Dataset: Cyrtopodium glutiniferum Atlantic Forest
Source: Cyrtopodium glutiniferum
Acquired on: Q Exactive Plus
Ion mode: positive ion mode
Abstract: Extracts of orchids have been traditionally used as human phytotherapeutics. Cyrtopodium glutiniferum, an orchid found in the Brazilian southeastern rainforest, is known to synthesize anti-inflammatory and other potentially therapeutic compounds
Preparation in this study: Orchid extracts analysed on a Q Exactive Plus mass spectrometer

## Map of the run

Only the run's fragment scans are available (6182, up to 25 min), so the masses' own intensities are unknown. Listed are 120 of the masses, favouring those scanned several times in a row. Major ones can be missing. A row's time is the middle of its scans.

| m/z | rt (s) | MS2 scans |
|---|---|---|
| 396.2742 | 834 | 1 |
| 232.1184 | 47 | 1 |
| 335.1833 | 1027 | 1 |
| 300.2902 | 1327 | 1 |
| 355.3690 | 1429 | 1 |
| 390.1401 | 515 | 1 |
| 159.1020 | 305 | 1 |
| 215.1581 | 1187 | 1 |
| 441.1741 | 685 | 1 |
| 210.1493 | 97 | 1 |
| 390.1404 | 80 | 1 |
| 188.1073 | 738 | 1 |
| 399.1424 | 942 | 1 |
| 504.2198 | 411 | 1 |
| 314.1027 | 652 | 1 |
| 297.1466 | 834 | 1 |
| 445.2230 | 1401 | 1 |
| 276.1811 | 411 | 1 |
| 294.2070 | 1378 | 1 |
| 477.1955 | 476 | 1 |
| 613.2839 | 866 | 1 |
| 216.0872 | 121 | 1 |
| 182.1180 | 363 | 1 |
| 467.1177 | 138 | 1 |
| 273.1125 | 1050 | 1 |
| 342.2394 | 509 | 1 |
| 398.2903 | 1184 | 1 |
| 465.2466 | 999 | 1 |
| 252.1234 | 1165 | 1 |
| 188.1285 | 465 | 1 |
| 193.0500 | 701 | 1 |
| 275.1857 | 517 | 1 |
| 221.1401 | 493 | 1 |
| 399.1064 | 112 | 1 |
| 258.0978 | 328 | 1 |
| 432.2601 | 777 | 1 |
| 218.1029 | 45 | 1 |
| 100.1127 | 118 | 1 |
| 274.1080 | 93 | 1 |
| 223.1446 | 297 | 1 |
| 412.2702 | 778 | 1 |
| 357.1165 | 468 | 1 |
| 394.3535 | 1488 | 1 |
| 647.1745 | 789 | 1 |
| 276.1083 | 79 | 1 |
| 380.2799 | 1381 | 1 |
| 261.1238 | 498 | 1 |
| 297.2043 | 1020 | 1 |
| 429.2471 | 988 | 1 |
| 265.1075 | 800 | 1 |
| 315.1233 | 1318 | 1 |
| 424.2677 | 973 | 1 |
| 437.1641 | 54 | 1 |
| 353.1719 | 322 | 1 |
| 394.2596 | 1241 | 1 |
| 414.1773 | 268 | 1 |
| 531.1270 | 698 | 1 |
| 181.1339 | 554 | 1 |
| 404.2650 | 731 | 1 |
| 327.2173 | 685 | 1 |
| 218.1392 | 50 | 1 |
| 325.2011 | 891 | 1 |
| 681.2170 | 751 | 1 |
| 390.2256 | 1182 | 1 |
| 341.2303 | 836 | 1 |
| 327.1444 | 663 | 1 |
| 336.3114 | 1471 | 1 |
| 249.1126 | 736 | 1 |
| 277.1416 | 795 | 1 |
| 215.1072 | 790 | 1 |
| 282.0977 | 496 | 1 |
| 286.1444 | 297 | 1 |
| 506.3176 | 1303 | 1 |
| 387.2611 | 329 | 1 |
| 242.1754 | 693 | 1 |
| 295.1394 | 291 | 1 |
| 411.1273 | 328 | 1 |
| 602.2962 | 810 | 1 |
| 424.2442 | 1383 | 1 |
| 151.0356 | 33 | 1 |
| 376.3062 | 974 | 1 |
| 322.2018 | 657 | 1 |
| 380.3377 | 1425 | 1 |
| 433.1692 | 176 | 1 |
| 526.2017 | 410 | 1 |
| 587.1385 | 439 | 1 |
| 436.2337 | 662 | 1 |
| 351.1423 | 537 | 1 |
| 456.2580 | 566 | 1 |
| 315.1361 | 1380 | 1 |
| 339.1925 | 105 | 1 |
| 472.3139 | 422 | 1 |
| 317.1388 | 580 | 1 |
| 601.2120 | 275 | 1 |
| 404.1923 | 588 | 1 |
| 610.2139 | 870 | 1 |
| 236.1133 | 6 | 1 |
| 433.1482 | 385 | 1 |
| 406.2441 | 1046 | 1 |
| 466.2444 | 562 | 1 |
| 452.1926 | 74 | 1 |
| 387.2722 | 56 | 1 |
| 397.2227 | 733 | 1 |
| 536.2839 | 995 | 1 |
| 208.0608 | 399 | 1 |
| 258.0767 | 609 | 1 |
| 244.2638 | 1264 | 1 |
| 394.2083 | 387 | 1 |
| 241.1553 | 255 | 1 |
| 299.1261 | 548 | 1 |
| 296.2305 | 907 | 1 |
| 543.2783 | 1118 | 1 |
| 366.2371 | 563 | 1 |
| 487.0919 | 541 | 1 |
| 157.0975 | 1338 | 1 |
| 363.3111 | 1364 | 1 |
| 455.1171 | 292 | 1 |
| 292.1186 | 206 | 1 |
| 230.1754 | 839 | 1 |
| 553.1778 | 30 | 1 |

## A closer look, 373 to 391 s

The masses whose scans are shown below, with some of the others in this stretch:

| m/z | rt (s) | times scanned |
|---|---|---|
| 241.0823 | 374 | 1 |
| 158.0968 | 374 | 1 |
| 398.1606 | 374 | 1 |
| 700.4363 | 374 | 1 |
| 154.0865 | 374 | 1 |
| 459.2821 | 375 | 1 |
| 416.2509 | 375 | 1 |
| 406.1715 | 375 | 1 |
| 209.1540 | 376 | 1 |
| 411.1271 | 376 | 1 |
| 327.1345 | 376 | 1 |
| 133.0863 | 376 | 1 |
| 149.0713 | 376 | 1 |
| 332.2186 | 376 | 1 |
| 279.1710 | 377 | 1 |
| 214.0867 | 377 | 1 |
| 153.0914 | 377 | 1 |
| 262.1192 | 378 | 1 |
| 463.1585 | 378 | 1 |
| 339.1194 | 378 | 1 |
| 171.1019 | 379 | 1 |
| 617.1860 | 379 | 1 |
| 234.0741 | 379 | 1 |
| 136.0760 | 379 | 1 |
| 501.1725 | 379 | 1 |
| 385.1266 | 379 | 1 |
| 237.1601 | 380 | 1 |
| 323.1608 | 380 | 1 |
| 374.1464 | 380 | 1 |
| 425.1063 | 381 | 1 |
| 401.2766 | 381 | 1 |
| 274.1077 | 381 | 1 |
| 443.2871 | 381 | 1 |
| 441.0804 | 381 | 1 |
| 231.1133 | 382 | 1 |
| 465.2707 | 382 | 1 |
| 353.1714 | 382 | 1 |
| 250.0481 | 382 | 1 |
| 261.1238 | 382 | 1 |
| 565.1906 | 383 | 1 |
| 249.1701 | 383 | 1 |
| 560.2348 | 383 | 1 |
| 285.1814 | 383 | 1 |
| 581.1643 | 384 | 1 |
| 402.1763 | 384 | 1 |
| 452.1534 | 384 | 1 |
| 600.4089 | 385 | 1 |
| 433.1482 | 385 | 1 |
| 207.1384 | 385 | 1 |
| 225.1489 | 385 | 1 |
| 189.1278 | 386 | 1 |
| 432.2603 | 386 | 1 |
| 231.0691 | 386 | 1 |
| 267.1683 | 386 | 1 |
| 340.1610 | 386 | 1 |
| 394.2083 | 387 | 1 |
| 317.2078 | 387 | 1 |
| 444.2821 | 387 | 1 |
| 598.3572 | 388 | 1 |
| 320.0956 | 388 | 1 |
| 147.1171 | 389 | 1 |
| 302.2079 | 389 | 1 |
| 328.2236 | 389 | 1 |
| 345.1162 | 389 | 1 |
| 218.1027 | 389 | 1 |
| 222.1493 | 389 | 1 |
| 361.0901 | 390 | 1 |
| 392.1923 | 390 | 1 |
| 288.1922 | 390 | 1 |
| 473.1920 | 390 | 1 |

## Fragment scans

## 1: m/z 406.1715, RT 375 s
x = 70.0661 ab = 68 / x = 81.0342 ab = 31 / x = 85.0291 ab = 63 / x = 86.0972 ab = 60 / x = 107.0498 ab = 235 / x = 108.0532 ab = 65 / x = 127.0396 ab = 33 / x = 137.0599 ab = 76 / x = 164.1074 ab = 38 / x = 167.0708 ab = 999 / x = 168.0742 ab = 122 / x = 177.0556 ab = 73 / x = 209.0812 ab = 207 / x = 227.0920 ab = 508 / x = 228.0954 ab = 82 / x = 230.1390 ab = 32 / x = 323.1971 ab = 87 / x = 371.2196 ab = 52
Ion C17H28NO10+, likely [M+NH4]+ of C17H24O10; structure open. Estimated probability 1.00.
Peaks:
  85.0291 C4H5O2+
  107.0498 C7H7O+
  137.0599 C8H9O2+
  167.0708 C9H11O3+
  177.0556 C10H9O3+
  209.0812 C11H13O4+
  227.0920 C11H15O5+

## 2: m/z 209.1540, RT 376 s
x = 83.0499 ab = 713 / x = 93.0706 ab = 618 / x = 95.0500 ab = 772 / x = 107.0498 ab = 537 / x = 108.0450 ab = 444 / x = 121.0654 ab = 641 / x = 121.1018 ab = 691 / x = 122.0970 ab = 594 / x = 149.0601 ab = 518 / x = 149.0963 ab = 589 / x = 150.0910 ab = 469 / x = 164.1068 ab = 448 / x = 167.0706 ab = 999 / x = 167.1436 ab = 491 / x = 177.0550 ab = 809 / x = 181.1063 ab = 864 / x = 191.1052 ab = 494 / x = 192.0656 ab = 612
The ion is C13H21O2+. Estimated probability 0.94.
Peaks:
  83.0499 C5H7O+
  93.0706 C7H9+
  95.0500 C6H7O+
  107.0498 C7H7O+
  121.0654 C8H9O+
  121.1018 C9H13+
  149.0963 C10H13O+
  167.1436 C11H19O+

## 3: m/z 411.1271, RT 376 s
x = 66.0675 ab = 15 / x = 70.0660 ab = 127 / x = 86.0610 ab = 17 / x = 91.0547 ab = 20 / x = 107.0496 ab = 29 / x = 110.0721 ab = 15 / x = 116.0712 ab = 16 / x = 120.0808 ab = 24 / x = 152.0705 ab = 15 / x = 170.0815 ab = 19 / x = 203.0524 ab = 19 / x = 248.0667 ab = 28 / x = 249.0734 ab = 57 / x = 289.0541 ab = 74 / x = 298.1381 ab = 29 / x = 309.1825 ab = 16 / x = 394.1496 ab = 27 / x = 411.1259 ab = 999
Appears at about the same time as scan 1, and the two masses fit one molecule, C17H24O10, as [M+NH4]+ there and [M+Na]+ here. Going by this scan only: Low-mass fragments fit 116.0712 C5H10NO2+, 110.0721 C5H8N3+, 107.0496 C7H7O+, 91.0547 C7H7+, 86.0610 C4H8NO+, 70.0660 C4H8N+.

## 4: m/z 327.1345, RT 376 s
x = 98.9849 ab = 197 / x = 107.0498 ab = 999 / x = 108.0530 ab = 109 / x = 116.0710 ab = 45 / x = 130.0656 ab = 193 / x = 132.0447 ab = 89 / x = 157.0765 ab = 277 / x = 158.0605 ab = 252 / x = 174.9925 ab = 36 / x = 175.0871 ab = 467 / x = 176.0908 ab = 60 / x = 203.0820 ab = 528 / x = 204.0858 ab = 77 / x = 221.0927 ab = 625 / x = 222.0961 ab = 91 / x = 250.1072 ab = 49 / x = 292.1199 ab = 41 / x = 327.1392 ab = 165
Ion C18H19N2O4+, likely [M+H]+ of C18H18N2O4; structure open. Estimated probability 0.97.
Peaks:
  107.0498 C7H7O+
  116.0710 C5H10NO2+
  130.0656 C9H8N+
  132.0447 C8H6NO+
  157.0765 C10H9N2+
  158.0605 C10H8NO+
  175.0871 C10H11N2O+
  203.0820 C11H11N2O2+
  221.0927 C11H13N2O3+
  327.1392 C18H19N2O4+ (precursor)

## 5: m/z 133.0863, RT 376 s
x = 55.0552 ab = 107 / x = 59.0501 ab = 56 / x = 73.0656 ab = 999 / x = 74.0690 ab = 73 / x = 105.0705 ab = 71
Ion C6H13O3+, likely [M+H]+ of C6H12O3; structure open. Estimated probability 0.96.
Peaks:
  55.0552 C4H7+
  59.0501 C3H7O+
  73.0656 C4H9O+

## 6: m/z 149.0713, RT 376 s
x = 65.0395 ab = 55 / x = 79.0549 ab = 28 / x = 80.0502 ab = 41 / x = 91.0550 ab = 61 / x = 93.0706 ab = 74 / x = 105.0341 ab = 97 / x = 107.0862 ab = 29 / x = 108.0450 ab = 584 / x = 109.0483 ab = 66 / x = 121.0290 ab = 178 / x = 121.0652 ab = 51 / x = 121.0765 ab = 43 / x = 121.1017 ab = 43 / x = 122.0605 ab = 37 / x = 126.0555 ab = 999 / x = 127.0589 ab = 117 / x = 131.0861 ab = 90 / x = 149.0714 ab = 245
Tentative composition C8H9N2O+.

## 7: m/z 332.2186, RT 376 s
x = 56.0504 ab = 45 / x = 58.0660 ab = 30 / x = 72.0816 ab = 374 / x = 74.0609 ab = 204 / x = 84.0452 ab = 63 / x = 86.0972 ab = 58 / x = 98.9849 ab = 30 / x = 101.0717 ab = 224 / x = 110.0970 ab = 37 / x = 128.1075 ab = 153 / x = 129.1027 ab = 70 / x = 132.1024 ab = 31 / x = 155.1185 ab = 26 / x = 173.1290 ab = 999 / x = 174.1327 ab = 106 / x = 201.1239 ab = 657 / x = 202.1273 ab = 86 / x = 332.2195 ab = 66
Ion C15H30N3O5+, likely [M+H]+ of C15H29N3O5; structure open. Estimated probability 0.97.
Peaks:
  56.0504 C3H6N+
  72.0816 C4H10N+
  74.0609 C3H8NO+
  84.0452 C4H6NO+
  86.0972 C5H12N+
  101.0717 C4H9N2O+
  128.1075 C7H14NO+
  129.1027 C6H13N2O+
  173.1290 C8H17N2O2+
  201.1239 C9H17N2O3+
  332.2195 C15H30N3O5+ (precursor)
Candidates for C15H29N3O5 [M+H]+, with the chance of each:
  21% Thr-Val-Leu, CC(C)CC(NC(=O)C(NC(=O)C(N)C(C)O)C(C)C)C(=O)O
  9% Thr-Val-Ile, CCC(C)C(NC(=O)C(NC(=O)C(N)C(C)O)C(C)C)C(=O)O
  70% none of these

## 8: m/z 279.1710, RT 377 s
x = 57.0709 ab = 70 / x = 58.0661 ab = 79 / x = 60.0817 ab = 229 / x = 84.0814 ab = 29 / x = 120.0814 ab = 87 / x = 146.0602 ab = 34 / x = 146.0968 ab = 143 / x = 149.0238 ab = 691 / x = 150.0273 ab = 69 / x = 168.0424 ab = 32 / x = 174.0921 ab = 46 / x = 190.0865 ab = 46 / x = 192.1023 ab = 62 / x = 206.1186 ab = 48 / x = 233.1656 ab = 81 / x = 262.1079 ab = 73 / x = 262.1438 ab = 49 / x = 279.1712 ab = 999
Ion C15H23N2O3+, likely [M]+ of C15H23N2O3; structure open. Estimated probability 0.79.
Peaks:
  57.0709 C4H9+
  58.0661 C3H8N+
  60.0817 C3H10N+
  84.0814 C5H10N+
  120.0814 C8H10N+
  146.0602 C9H8NO+
  146.0968 C10H12N+
  149.0238 C8H5O3+
  174.0921 C11H12NO+
  190.0865 C11H12NO2+
  192.1023 C11H14NO2+
  206.1186 C12H16NO2+
  233.1656 C14H21N2O+
  279.1712 C15H23N2O3+ (precursor)
Candidates for C15H23N2O3 [M]+, with the chance of each:
  16% CC(C(=O)NC(Cc1ccccc1)C(=O)O)[N+](C)(C)C (in silico)
  84% none of these

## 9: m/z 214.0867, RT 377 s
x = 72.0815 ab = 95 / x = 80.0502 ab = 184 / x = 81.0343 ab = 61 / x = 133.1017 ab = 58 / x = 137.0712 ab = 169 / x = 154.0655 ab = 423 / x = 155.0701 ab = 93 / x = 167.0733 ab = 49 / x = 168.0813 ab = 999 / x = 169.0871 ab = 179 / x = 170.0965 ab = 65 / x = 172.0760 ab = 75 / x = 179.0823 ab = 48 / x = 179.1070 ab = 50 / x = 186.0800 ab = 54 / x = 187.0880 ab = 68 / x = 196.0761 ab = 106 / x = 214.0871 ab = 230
Ion C13H12NO2+, likely [M+H]+ of C13H11NO2; structure open. Estimated probability 0.78.
Peaks:
  80.0502 C5H6N+
  81.0343 C5H5O+
  154.0655 C11H8N+
  168.0813 C12H10N+
  170.0965 C12H12N+
  172.0760 C11H10NO+
  196.0761 C13H10NO+
  214.0871 C13H12NO2+ (precursor)

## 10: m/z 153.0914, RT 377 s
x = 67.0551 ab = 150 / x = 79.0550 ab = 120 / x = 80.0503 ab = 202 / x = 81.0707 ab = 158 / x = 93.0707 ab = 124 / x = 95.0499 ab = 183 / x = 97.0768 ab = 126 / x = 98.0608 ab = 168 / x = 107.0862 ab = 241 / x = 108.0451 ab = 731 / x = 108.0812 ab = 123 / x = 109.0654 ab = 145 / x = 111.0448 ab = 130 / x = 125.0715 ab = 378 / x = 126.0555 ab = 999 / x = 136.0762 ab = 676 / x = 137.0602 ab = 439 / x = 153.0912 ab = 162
Ion C9H13O2+, likely [M+H]+ of C9H12O2; structure open. Much of the strong signal is not assigned to this ion.

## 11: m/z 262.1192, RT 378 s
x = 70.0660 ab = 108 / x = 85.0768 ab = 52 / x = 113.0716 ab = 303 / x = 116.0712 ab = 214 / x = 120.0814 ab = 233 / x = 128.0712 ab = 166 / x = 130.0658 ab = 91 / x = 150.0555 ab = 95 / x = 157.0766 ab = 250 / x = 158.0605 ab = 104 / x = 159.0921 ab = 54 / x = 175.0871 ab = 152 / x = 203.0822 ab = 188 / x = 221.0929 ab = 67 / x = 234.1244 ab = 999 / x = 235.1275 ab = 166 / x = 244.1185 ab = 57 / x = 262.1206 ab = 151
Ion C13H16N3O3+, likely [M+H]+ of C13H15N3O3; structure open. Estimated probability 0.94.
Peaks:
  70.0660 C4H8N+
  85.0768 C4H9N2+
  113.0716 C5H9N2O+
  116.0712 C5H10NO2+
  120.0814 C8H10N+
  128.0712 C6H10NO2+
  130.0658 C9H8N+
  150.0555 C8H8NO2+
  157.0766 C10H9N2+
  158.0605 C10H8NO+
  159.0921 C10H11N2+
  175.0871 C10H11N2O+
  203.0822 C11H11N2O2+
  221.0929 C11H13N2O3+
  234.1244 C12H16N3O2+
  262.1206 C13H16N3O3+ (precursor)

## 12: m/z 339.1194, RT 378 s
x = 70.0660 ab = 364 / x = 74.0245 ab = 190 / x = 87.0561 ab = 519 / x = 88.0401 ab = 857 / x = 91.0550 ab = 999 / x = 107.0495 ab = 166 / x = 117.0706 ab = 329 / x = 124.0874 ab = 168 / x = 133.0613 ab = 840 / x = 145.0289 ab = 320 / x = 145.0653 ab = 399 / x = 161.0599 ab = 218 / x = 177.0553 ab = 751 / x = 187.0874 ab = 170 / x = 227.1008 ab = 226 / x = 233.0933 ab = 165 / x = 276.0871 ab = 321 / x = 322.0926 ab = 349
Ion C15H19N2O7+, likely [M+H]+ of C15H18N2O7; structure open. Estimated probability 0.99.
Peaks:
  70.0660 C4H8N+
  74.0245 C2H4NO2+
  87.0561 C3H7N2O+
  88.0401 C3H6NO2+
  91.0550 C7H7+
  107.0495 C7H7O+
  117.0706 C9H9+
  133.0613 C4H9N2O3+
  145.0289 C9H5O2+
  145.0653 C10H9O+
  161.0599 C10H9O2+
  177.0553 C10H9O3+
  187.0874 C11H11N2O+
  233.0933 C12H13N2O3+

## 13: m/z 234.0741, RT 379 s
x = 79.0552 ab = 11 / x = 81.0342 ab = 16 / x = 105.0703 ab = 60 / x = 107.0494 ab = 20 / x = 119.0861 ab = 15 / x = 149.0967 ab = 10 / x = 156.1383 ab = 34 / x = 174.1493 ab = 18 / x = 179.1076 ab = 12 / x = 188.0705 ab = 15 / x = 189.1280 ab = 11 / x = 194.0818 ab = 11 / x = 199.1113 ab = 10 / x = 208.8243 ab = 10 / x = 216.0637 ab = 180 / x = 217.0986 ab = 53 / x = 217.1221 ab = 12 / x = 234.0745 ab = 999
Tentative composition C10H13NNaO4+. Estimated probability 0.63.
Peaks:
  79.0552 C6H7+
  81.0342 C5H5O+
  105.0703 C8H9+
  107.0494 C7H7O+
  119.0861 C9H11+
  194.0818 C10H12NO3+
  216.0637 C10H11NNaO3+
  234.0745 C10H13NNaO4+ (precursor)

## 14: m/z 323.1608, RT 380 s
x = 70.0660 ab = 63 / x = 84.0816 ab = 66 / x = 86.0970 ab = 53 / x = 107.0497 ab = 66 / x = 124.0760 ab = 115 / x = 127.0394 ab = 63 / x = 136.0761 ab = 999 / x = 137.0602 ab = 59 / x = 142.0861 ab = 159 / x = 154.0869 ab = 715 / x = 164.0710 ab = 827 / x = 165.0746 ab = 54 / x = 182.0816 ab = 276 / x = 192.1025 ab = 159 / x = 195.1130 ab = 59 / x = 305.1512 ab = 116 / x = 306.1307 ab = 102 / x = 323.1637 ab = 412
The ion is C16H23N2O5+. Estimated probability 0.99.
Peaks:
  70.0660 C4H8N+
  84.0816 C5H10N+
  86.0970 C5H12N+
  107.0497 C7H7O+
  124.0760 C7H10NO+
  127.0394 C6H7O3+
  136.0761 C8H10NO+
  137.0602 C8H9O2+
  142.0861 C7H12NO2+
  154.0869 C8H12NO2+
  164.0710 C9H10NO2+
  182.0816 C9H12NO3+
  192.1025 C11H14NO2+
  195.1130 C10H15N2O2+
  305.1512 C16H21N2O4+
  323.1637 C16H23N2O5+ (precursor)

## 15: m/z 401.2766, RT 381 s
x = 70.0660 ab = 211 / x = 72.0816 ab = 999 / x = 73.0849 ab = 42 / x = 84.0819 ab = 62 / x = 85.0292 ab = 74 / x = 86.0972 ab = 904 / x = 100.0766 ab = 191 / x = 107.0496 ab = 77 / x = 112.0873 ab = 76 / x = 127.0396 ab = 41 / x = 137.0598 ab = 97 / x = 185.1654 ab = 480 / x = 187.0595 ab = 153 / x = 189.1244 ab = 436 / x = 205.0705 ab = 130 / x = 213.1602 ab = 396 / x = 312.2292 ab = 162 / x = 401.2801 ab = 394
Ion C19H37N4O5+, likely [M+H]+ of C19H36N4O5; structure open. Estimated probability 0.95.
Peaks:
  70.0660 C4H8N+
  72.0816 C4H10N+
  84.0819 C5H10N+
  85.0292 C4H5O2+
  86.0972 C5H12N+
  100.0766 C5H10NO+
  107.0496 C7H7O+
  112.0873 C5H10N3+
  127.0396 C6H7O3+
  137.0598 C8H9O2+
  185.1654 C10H21N2O+
  187.0595 C6H9N3O4+•
  189.1244 C8H17N2O3+
  213.1602 C11H21N2O2+
  312.2292 C16H30N3O3+
  401.2801 C19H37N4O5+ (precursor)

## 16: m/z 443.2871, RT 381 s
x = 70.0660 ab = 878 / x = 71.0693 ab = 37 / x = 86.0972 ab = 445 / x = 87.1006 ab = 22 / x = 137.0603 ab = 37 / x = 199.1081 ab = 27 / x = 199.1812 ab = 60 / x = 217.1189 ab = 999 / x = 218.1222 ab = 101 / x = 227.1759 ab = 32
Ion C21H39N4O6+, likely [M+H]+ of C21H38N4O6; structure open. Estimated probability 1.00.
Peaks:
  70.0660 C4H8N+
  86.0972 C5H12N+
  199.1812 C11H23N2O+
  217.1189 C9H17N2O4+
Candidates for C21H38N4O6 [M+H]+, with the chance of each:
  5% CCC(C)C(N)C(=O)NC(C(=O)N1CCCC1C(=O)NC(C(=O)O)C(C)O)C(C)CC (in silico)
  4% CCC(C)C(NC(=O)C(N)CC(C)C)C(=O)N1CCCC1C(=O)NC(C(=O)O)C(C)O (in silico)
  3% CCC(C)C(N)C(=O)NC(CC(C)C)C(=O)N1CCCC1C(=O)NC(C(=O)O)C(C)O (in silico)
  88% none of these

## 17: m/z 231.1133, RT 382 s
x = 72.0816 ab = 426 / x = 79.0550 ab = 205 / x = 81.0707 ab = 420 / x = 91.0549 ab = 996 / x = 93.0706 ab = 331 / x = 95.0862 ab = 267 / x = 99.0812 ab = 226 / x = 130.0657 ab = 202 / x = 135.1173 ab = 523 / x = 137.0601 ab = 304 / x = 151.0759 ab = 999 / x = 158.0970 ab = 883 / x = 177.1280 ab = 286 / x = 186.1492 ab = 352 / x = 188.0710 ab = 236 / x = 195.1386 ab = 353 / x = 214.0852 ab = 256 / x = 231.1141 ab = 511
Appears at about the same time as scan 9, and the two masses fit one molecule, C13H11NO2, as [M+H]+ there and [M+NH4]+ here. The ion is then C13H15N2O2+.
Peaks:
  72.0816 C4H10N+
  79.0550 C6H7+
  81.0707 C6H9+
  91.0549 C7H7+
  93.0706 C7H9+
  95.0862 C7H11+
  99.0812 C6H11O+
  130.0657 C9H8N+
  135.1173 C10H15+
  137.0601 C8H9O2+
  151.0759 C9H11O2+
  158.0970 C11H12N+
  188.0710 C11H10NO2+
  231.1141 C13H15N2O2+ (precursor)

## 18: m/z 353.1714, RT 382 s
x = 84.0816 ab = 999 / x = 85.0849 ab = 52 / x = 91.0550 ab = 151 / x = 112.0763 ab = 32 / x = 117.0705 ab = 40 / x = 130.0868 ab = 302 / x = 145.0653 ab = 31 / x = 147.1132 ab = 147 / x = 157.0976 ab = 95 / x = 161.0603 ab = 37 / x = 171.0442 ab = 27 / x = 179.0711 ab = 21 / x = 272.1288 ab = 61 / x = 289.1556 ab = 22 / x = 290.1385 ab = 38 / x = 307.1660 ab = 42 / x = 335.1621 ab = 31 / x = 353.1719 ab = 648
Ion C17H25N2O6+, likely [M+H]+ of C17H24N2O6; structure open. Estimated probability 0.99.
Peaks:
  84.0816 C5H10N+
  91.0550 C7H7+
  130.0868 C6H12NO2+
  147.1132 C6H15N2O2+
  157.0976 C7H13N2O2+
  272.1288 C16H18NO3+
  307.1660 C16H23N2O4+
  353.1719 C17H25N2O6+ (precursor)

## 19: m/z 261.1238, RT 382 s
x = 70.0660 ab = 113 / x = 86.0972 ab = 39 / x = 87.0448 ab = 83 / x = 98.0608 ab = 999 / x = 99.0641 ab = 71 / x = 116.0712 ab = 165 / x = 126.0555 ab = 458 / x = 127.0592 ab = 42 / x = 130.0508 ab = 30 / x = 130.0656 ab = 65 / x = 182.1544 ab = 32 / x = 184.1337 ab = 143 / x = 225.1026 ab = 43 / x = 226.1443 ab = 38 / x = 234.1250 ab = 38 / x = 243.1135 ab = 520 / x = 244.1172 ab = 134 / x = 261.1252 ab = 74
The ion is C14H17N2O3+. Estimated probability 1.00.
Peaks:
  70.0660 C4H8N+
  87.0448 C4H7O2+
  98.0608 C5H8NO+
  116.0712 C5H10NO2+
  126.0555 C6H8NO2+
  130.0656 C9H8N+
  225.1026 C14H13N2O+
  243.1135 C14H15N2O2+
  261.1252 C14H17N2O3+ (precursor)

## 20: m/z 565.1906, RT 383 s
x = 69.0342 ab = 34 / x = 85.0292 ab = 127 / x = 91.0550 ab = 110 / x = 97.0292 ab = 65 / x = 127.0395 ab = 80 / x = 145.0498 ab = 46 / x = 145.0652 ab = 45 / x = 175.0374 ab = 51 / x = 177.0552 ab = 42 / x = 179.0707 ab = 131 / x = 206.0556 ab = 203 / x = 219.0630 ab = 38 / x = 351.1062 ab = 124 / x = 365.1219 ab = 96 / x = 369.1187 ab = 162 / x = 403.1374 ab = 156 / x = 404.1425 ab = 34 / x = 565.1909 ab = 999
Ion C25H34NaO13+, likely [M+Na]+ of C25H34O13; structure open. Another ion of the same compound would help confirm this. Estimated probability 0.92.
Peaks:
  69.0342 C4H5O+
  85.0292 C4H5O2+
  91.0550 C7H7+
  97.0292 C5H5O2+
  127.0395 C6H7O3+
  145.0498 C6H9O4+
  145.0652 C10H9O+
  175.0374 C8H8NaO3+
  177.0552 C10H9O3+
  179.0707 C10H11O3+
  206.0556 C9H11NaO4+•
  219.0630 C10H12NaO4+
  351.1062 C15H20NaO8+
  365.1219 C16H22NaO8+
  369.1187 C15H22NaO9+
  403.1374 C19H24NaO8+
  565.1909 C25H34NaO13+ (precursor)

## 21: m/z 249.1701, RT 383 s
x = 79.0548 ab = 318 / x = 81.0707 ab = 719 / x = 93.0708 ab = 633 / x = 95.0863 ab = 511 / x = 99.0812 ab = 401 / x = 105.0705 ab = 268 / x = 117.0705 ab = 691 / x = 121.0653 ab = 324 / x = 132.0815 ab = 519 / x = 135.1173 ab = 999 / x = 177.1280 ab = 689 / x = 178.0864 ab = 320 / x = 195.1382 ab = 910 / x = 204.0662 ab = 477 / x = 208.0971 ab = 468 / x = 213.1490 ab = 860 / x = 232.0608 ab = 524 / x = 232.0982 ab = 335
Ion C12H25O5+, likely [M+H]+ of C12H24O5; structure open. Estimated probability 0.99.
Peaks:
  79.0548 C6H7+
  81.0707 C6H9+
  93.0708 C7H9+
  95.0863 C7H11+
  99.0812 C6H11O+
  105.0705 C8H9+
  117.0705 C9H9+
  121.0653 C8H9O+
  135.1173 C10H15+
  177.1280 C12H17O+
  195.1382 C12H19O2+
  213.1490 C12H21O3+

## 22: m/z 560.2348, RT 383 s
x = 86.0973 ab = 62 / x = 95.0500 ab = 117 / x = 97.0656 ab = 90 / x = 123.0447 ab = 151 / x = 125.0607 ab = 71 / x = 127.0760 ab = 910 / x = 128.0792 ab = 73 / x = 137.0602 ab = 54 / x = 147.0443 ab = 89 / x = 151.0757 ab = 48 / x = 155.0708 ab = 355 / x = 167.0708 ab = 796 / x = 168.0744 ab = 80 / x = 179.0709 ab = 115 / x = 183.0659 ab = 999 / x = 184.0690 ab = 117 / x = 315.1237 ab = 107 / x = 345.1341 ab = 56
Appears at about the same time as scan 20, and the two masses fit one molecule, C25H34O13, as [M+Na]+ there and [M+NH4]+ here. So this ion is probably C25H38NO13+.
Peaks:
  95.0500 C6H7O+
  97.0656 C6H9O+
  123.0447 C7H7O2+
  125.0607 C7H9O2+
  127.0760 C7H11O2+
  137.0602 C8H9O2+
  147.0443 C9H7O2+
  151.0757 C9H11O2+
  155.0708 C8H11O3+
  167.0708 C9H11O3+
  179.0709 C10H11O3+
  183.0659 C9H11O4+

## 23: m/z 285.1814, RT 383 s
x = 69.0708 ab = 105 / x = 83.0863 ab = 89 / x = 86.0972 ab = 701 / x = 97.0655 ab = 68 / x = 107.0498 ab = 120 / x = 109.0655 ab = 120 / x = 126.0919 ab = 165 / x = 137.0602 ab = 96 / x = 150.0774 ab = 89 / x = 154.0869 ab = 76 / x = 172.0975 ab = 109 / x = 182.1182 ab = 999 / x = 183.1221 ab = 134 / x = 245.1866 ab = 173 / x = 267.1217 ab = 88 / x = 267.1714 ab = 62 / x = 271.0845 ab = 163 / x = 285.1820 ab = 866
The ion is C14H25N2O4+. Estimated probability 0.94.
Peaks:
  69.0708 C5H9+
  83.0863 C6H11+
  86.0972 C5H12N+
  97.0655 C6H9O+
  107.0498 C7H7O+
  109.0655 C7H9O+
  126.0919 C7H12NO+
  137.0602 C8H9O2+
  150.0774 C5H12NO4+
  154.0869 C8H12NO2+
  172.0975 C8H14NO3+
  182.1182 C10H16NO2+
  267.1714 C14H23N2O3+
  285.1820 C14H25N2O4+ (precursor)

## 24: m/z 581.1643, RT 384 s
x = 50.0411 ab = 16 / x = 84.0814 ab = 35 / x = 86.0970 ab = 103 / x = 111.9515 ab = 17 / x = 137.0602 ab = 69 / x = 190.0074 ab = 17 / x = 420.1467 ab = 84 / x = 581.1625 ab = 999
Elutes with scan 20, and together they fit one molecule, C25H34O13, as [M+Na]+ there and [M+K]+ here. From this scan alone: Low-mass fragments fit 86.0970 C5H12N+, 84.0814 C5H10N+.

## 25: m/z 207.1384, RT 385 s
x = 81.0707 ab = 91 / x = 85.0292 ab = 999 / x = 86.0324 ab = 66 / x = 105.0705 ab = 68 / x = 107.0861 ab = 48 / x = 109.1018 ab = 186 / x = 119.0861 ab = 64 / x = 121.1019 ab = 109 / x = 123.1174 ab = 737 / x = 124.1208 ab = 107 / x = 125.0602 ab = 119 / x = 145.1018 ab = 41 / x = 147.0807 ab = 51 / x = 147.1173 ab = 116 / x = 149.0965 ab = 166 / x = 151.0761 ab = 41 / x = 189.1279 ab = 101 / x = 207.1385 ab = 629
The ion is C13H19O2+. Estimated probability 0.99.
Peaks:
  81.0707 C6H9+
  85.0292 C4H5O2+
  105.0705 C8H9+
  107.0861 C8H11+
  109.1018 C8H13+
  119.0861 C9H11+
  121.1019 C9H13+
  123.1174 C9H15+
  125.0602 C7H9O2+
  145.1018 C11H13+
  147.0807 C10H11O+
  147.1173 C11H15+
  149.0965 C10H13O+
  151.0761 C9H11O2+
  189.1279 C13H17O+
  207.1385 C13H19O2+ (precursor)

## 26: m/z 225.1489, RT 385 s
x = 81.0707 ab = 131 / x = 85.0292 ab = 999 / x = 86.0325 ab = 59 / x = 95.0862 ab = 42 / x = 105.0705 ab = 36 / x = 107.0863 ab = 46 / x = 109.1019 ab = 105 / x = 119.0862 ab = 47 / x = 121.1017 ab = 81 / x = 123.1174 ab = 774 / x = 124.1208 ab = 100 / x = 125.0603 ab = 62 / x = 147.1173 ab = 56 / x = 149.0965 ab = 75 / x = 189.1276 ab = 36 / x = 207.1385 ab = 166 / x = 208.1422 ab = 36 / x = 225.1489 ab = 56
The ion is C13H21O3+. Estimated probability 1.00.
Peaks:
  81.0707 C6H9+
  85.0292 C4H5O2+
  95.0862 C7H11+
  107.0863 C8H11+
  109.1019 C8H13+
  119.0862 C9H11+
  121.1017 C9H13+
  123.1174 C9H15+
  125.0603 C7H9O2+
  147.1173 C11H15+
  149.0965 C10H13O+
  207.1385 C13H19O2+
  225.1489 C13H21O3+ (precursor)

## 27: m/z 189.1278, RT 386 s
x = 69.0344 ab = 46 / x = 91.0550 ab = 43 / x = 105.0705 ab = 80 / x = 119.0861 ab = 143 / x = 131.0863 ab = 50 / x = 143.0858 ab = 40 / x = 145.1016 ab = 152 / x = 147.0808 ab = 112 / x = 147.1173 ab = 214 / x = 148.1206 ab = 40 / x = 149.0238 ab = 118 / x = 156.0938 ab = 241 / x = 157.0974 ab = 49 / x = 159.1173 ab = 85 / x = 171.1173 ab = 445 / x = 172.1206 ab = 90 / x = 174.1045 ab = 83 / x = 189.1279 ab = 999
The ion is C13H17O+. Estimated probability 1.00.
Peaks:
  69.0344 C4H5O+
  91.0550 C7H7+
  105.0705 C8H9+
  119.0861 C9H11+
  131.0863 C10H11+
  143.0858 C11H11+
  145.1016 C11H13+
  147.0808 C10H11O+
  147.1173 C11H15+
  156.0938 C12H12+•
  159.1173 C12H15+
  171.1173 C13H15+
  174.1045 C12H14O+•
  189.1279 C13H17O+ (precursor)

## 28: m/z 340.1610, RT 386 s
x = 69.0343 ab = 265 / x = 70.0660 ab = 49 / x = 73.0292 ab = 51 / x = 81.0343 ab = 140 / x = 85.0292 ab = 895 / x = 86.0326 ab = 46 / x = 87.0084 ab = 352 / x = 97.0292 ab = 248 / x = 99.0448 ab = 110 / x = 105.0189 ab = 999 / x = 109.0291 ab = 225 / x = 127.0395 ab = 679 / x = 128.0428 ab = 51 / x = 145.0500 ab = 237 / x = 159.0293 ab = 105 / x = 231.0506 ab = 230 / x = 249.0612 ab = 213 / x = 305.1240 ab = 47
Ion C13H26NO9+, likely [M+NH4]+ of C13H22O9; structure open. Estimated probability 0.99.
Peaks:
  69.0343 C4H5O+
  73.0292 C3H5O2+
  81.0343 C5H5O+
  85.0292 C4H5O2+
  87.0084 C3H3O3+
  97.0292 C5H5O2+
  99.0448 C5H7O2+
  105.0189 C3H5O4+
  109.0291 C6H5O2+
  127.0395 C6H7O3+
  145.0500 C6H9O4+
  159.0293 C6H7O5+
  305.1240 C13H21O8+
Candidates for C13H22O9 [M+NH4]+, with the chance of each:
  11% CCCCOC1OC(COC(=O)CC(=O)O)C(O)C(O)C1O (in silico)
  3% CC(C)COC1OC(COC(=O)CC(=O)O)C(O)C(O)C1O (in silico)
  86% none of these

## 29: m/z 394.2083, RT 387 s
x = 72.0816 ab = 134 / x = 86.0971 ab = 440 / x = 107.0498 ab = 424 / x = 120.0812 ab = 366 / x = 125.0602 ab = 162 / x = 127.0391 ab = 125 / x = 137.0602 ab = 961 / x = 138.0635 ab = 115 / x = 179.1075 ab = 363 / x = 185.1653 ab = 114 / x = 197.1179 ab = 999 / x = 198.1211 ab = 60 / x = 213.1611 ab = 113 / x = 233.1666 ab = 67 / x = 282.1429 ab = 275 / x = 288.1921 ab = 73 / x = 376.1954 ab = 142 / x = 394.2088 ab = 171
The ion is C17H32NO9+. Estimated probability 0.99.
Peaks:
  107.0498 C7H7O+
  125.0602 C7H9O2+
  127.0391 C6H7O3+
  137.0602 C8H9O2+
  179.1075 C11H15O2+
  197.1179 C11H17O3+
  394.2088 C17H32NO9+ (precursor)

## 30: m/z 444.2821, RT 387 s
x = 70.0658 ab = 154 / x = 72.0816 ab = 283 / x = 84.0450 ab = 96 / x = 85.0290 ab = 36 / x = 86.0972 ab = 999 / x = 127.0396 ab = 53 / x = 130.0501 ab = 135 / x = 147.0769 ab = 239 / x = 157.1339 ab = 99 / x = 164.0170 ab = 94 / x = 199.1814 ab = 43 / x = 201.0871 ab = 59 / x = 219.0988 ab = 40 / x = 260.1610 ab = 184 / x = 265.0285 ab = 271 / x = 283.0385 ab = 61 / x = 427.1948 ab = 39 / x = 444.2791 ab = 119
Low-mass fragments fit 157.1339 C8H17N2O+, 147.0769 C5H11N2O3+, 130.0501 C5H8NO3+, 127.0396 C6H7O3+, 86.0972 C5H12N+, 84.0450 C4H6NO+, 72.0816 C4H10N+, 70.0658 C4H8N+. Ranked ion formulas (unconfirmed): C20H38N5O6+ 0.12.

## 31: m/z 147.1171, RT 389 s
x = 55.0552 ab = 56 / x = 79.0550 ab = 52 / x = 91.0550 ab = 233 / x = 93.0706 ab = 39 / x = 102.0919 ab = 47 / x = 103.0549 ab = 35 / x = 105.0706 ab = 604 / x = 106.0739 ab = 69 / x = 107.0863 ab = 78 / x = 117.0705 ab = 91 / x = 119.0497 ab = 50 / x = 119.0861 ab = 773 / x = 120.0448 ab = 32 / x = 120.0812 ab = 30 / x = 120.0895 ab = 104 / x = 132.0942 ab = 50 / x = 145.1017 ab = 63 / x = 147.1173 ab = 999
The ion is C11H15+. Estimated probability 1.00.
Peaks:
  55.0552 C4H7+
  79.0550 C6H7+
  91.0550 C7H7+
  93.0706 C7H9+
  103.0549 C8H7+
  105.0706 C8H9+
  107.0863 C8H11+
  117.0705 C9H9+
  119.0861 C9H11+
  147.1173 C11H15+ (precursor)

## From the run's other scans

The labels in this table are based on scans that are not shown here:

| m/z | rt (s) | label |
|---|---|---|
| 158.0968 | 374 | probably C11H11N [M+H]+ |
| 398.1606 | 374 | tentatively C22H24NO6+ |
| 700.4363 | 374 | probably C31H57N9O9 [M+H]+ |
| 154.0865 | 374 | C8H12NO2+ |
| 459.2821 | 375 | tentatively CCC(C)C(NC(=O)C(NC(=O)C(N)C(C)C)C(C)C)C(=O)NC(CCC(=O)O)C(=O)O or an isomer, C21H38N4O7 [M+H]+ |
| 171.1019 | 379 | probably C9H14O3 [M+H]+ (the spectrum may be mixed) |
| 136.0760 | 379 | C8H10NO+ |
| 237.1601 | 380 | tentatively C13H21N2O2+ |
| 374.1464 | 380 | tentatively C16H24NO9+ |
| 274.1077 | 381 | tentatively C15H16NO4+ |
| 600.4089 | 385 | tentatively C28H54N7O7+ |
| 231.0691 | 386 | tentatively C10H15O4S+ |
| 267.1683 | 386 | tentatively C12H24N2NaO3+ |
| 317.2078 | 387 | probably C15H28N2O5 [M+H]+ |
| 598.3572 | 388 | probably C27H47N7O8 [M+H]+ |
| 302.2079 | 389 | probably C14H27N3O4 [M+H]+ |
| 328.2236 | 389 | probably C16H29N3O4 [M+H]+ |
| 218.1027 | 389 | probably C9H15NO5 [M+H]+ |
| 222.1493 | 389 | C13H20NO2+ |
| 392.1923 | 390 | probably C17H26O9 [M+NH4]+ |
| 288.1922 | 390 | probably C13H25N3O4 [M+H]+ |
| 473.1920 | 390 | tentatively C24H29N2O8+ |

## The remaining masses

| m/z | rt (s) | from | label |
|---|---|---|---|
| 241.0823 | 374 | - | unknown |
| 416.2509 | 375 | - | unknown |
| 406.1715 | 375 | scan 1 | probably C17H24O10 [M+NH4]+ |
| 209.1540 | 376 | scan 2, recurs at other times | C13H21O2+ (perhaps background, or a peak's tail) |
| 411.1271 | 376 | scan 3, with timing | probably [M+Na]+ of the molecule that gives 406.1715 (C17H24O10) |
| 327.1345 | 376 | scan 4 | probably C18H18N2O4 [M+H]+ |
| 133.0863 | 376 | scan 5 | probably C6H12O3 [M+H]+ |
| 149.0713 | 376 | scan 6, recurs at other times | tentatively C8H9N2O+ (perhaps background, or a peak's tail) |
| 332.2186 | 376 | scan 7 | probably C15H29N3O5 [M+H]+ |
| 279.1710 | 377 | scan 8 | probably C15H23N2O3 [M]+ |
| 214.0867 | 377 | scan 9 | probably C13H11NO2 [M+H]+ |
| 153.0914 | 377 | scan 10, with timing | probably [M+H-H2O]+ of the molecule that gives 171.1019 (C9H14O3) |
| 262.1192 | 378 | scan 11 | probably C13H15N3O3 [M+H]+ |
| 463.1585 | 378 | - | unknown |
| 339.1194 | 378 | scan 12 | probably C15H18N2O7 [M+H]+ |
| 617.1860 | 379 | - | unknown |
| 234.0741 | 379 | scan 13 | tentatively C10H13NNaO4+ |
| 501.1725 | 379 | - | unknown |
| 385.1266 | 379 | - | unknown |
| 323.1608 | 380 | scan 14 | C16H23N2O5+ |
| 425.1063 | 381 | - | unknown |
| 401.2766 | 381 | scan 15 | probably C19H36N4O5 [M+H]+ |
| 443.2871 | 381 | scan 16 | probably C21H38N4O6 [M+H]+ |
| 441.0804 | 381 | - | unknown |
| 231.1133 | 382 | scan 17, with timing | probably [M+NH4]+ of the molecule that gives 214.0867 (C13H11NO2) |
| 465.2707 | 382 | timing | probably [M+Na]+ of the molecule that gives 443.2871 (C21H38N4O6) |
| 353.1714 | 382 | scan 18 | probably C17H24N2O6 [M+H]+ |
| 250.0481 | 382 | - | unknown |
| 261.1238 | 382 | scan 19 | C14H17N2O3+ |
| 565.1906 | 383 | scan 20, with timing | probably [M+Na]+ of the molecule that gives 560.2348 (C25H34O13) |
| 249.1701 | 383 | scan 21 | probably C12H24O5 [M+H]+ |
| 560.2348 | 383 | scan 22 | probably C25H34O13 [M+NH4]+ |
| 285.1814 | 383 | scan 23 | C14H25N2O4+ |
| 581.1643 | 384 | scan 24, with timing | probably [M+K]+ of the molecule that gives 560.2348 (C25H34O13) |
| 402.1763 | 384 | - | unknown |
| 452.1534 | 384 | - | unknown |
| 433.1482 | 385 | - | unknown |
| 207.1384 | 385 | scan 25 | C13H19O2+ |
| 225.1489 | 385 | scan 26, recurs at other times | C13H21O3+ (perhaps background, or a peak's tail) |
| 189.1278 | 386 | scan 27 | C13H17O+ |
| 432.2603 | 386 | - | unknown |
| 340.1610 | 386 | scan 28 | probably C13H22O9 [M+NH4]+ |
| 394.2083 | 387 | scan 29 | C17H32NO9+ |
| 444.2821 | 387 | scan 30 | unknown |
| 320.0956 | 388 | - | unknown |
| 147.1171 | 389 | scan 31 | C11H15+ |
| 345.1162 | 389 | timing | probably [M+Na]+ of the molecule that gives 340.1610 (C13H22O9) |
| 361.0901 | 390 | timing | probably [M+K]+ of the molecule that gives 340.1610 (C13H22O9) |

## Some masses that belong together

- At 375 s, 2 masses probably come from one molecule, C17H24O10: 406.1715 [M+NH4]+ and 411.1271 [M+Na]+.
- At 377 s, 2 masses probably come from one molecule, C13H11NO2: 214.0867 [M+H]+ and 231.1133 [M+NH4]+.
- At 379 s, 2 masses probably come from one molecule, C9H14O3: 171.1019 [M+H]+ and 153.0914 [M+H-H2O]+.
- At 381 s, 2 masses probably come from one molecule, C21H38N4O6: 443.2871 [M+H]+ and 465.2707 [M+Na]+.
- At 383 s, 3 masses probably come from one molecule, C25H34O13: 560.2348 [M+NH4]+, 565.1906 [M+Na]+ and 581.1643 [M+K]+.
- At 386 s, 3 masses probably come from one molecule, C13H22O9: 340.1610 [M+NH4]+, 345.1162 [M+Na]+ and 361.0901 [M+K]+.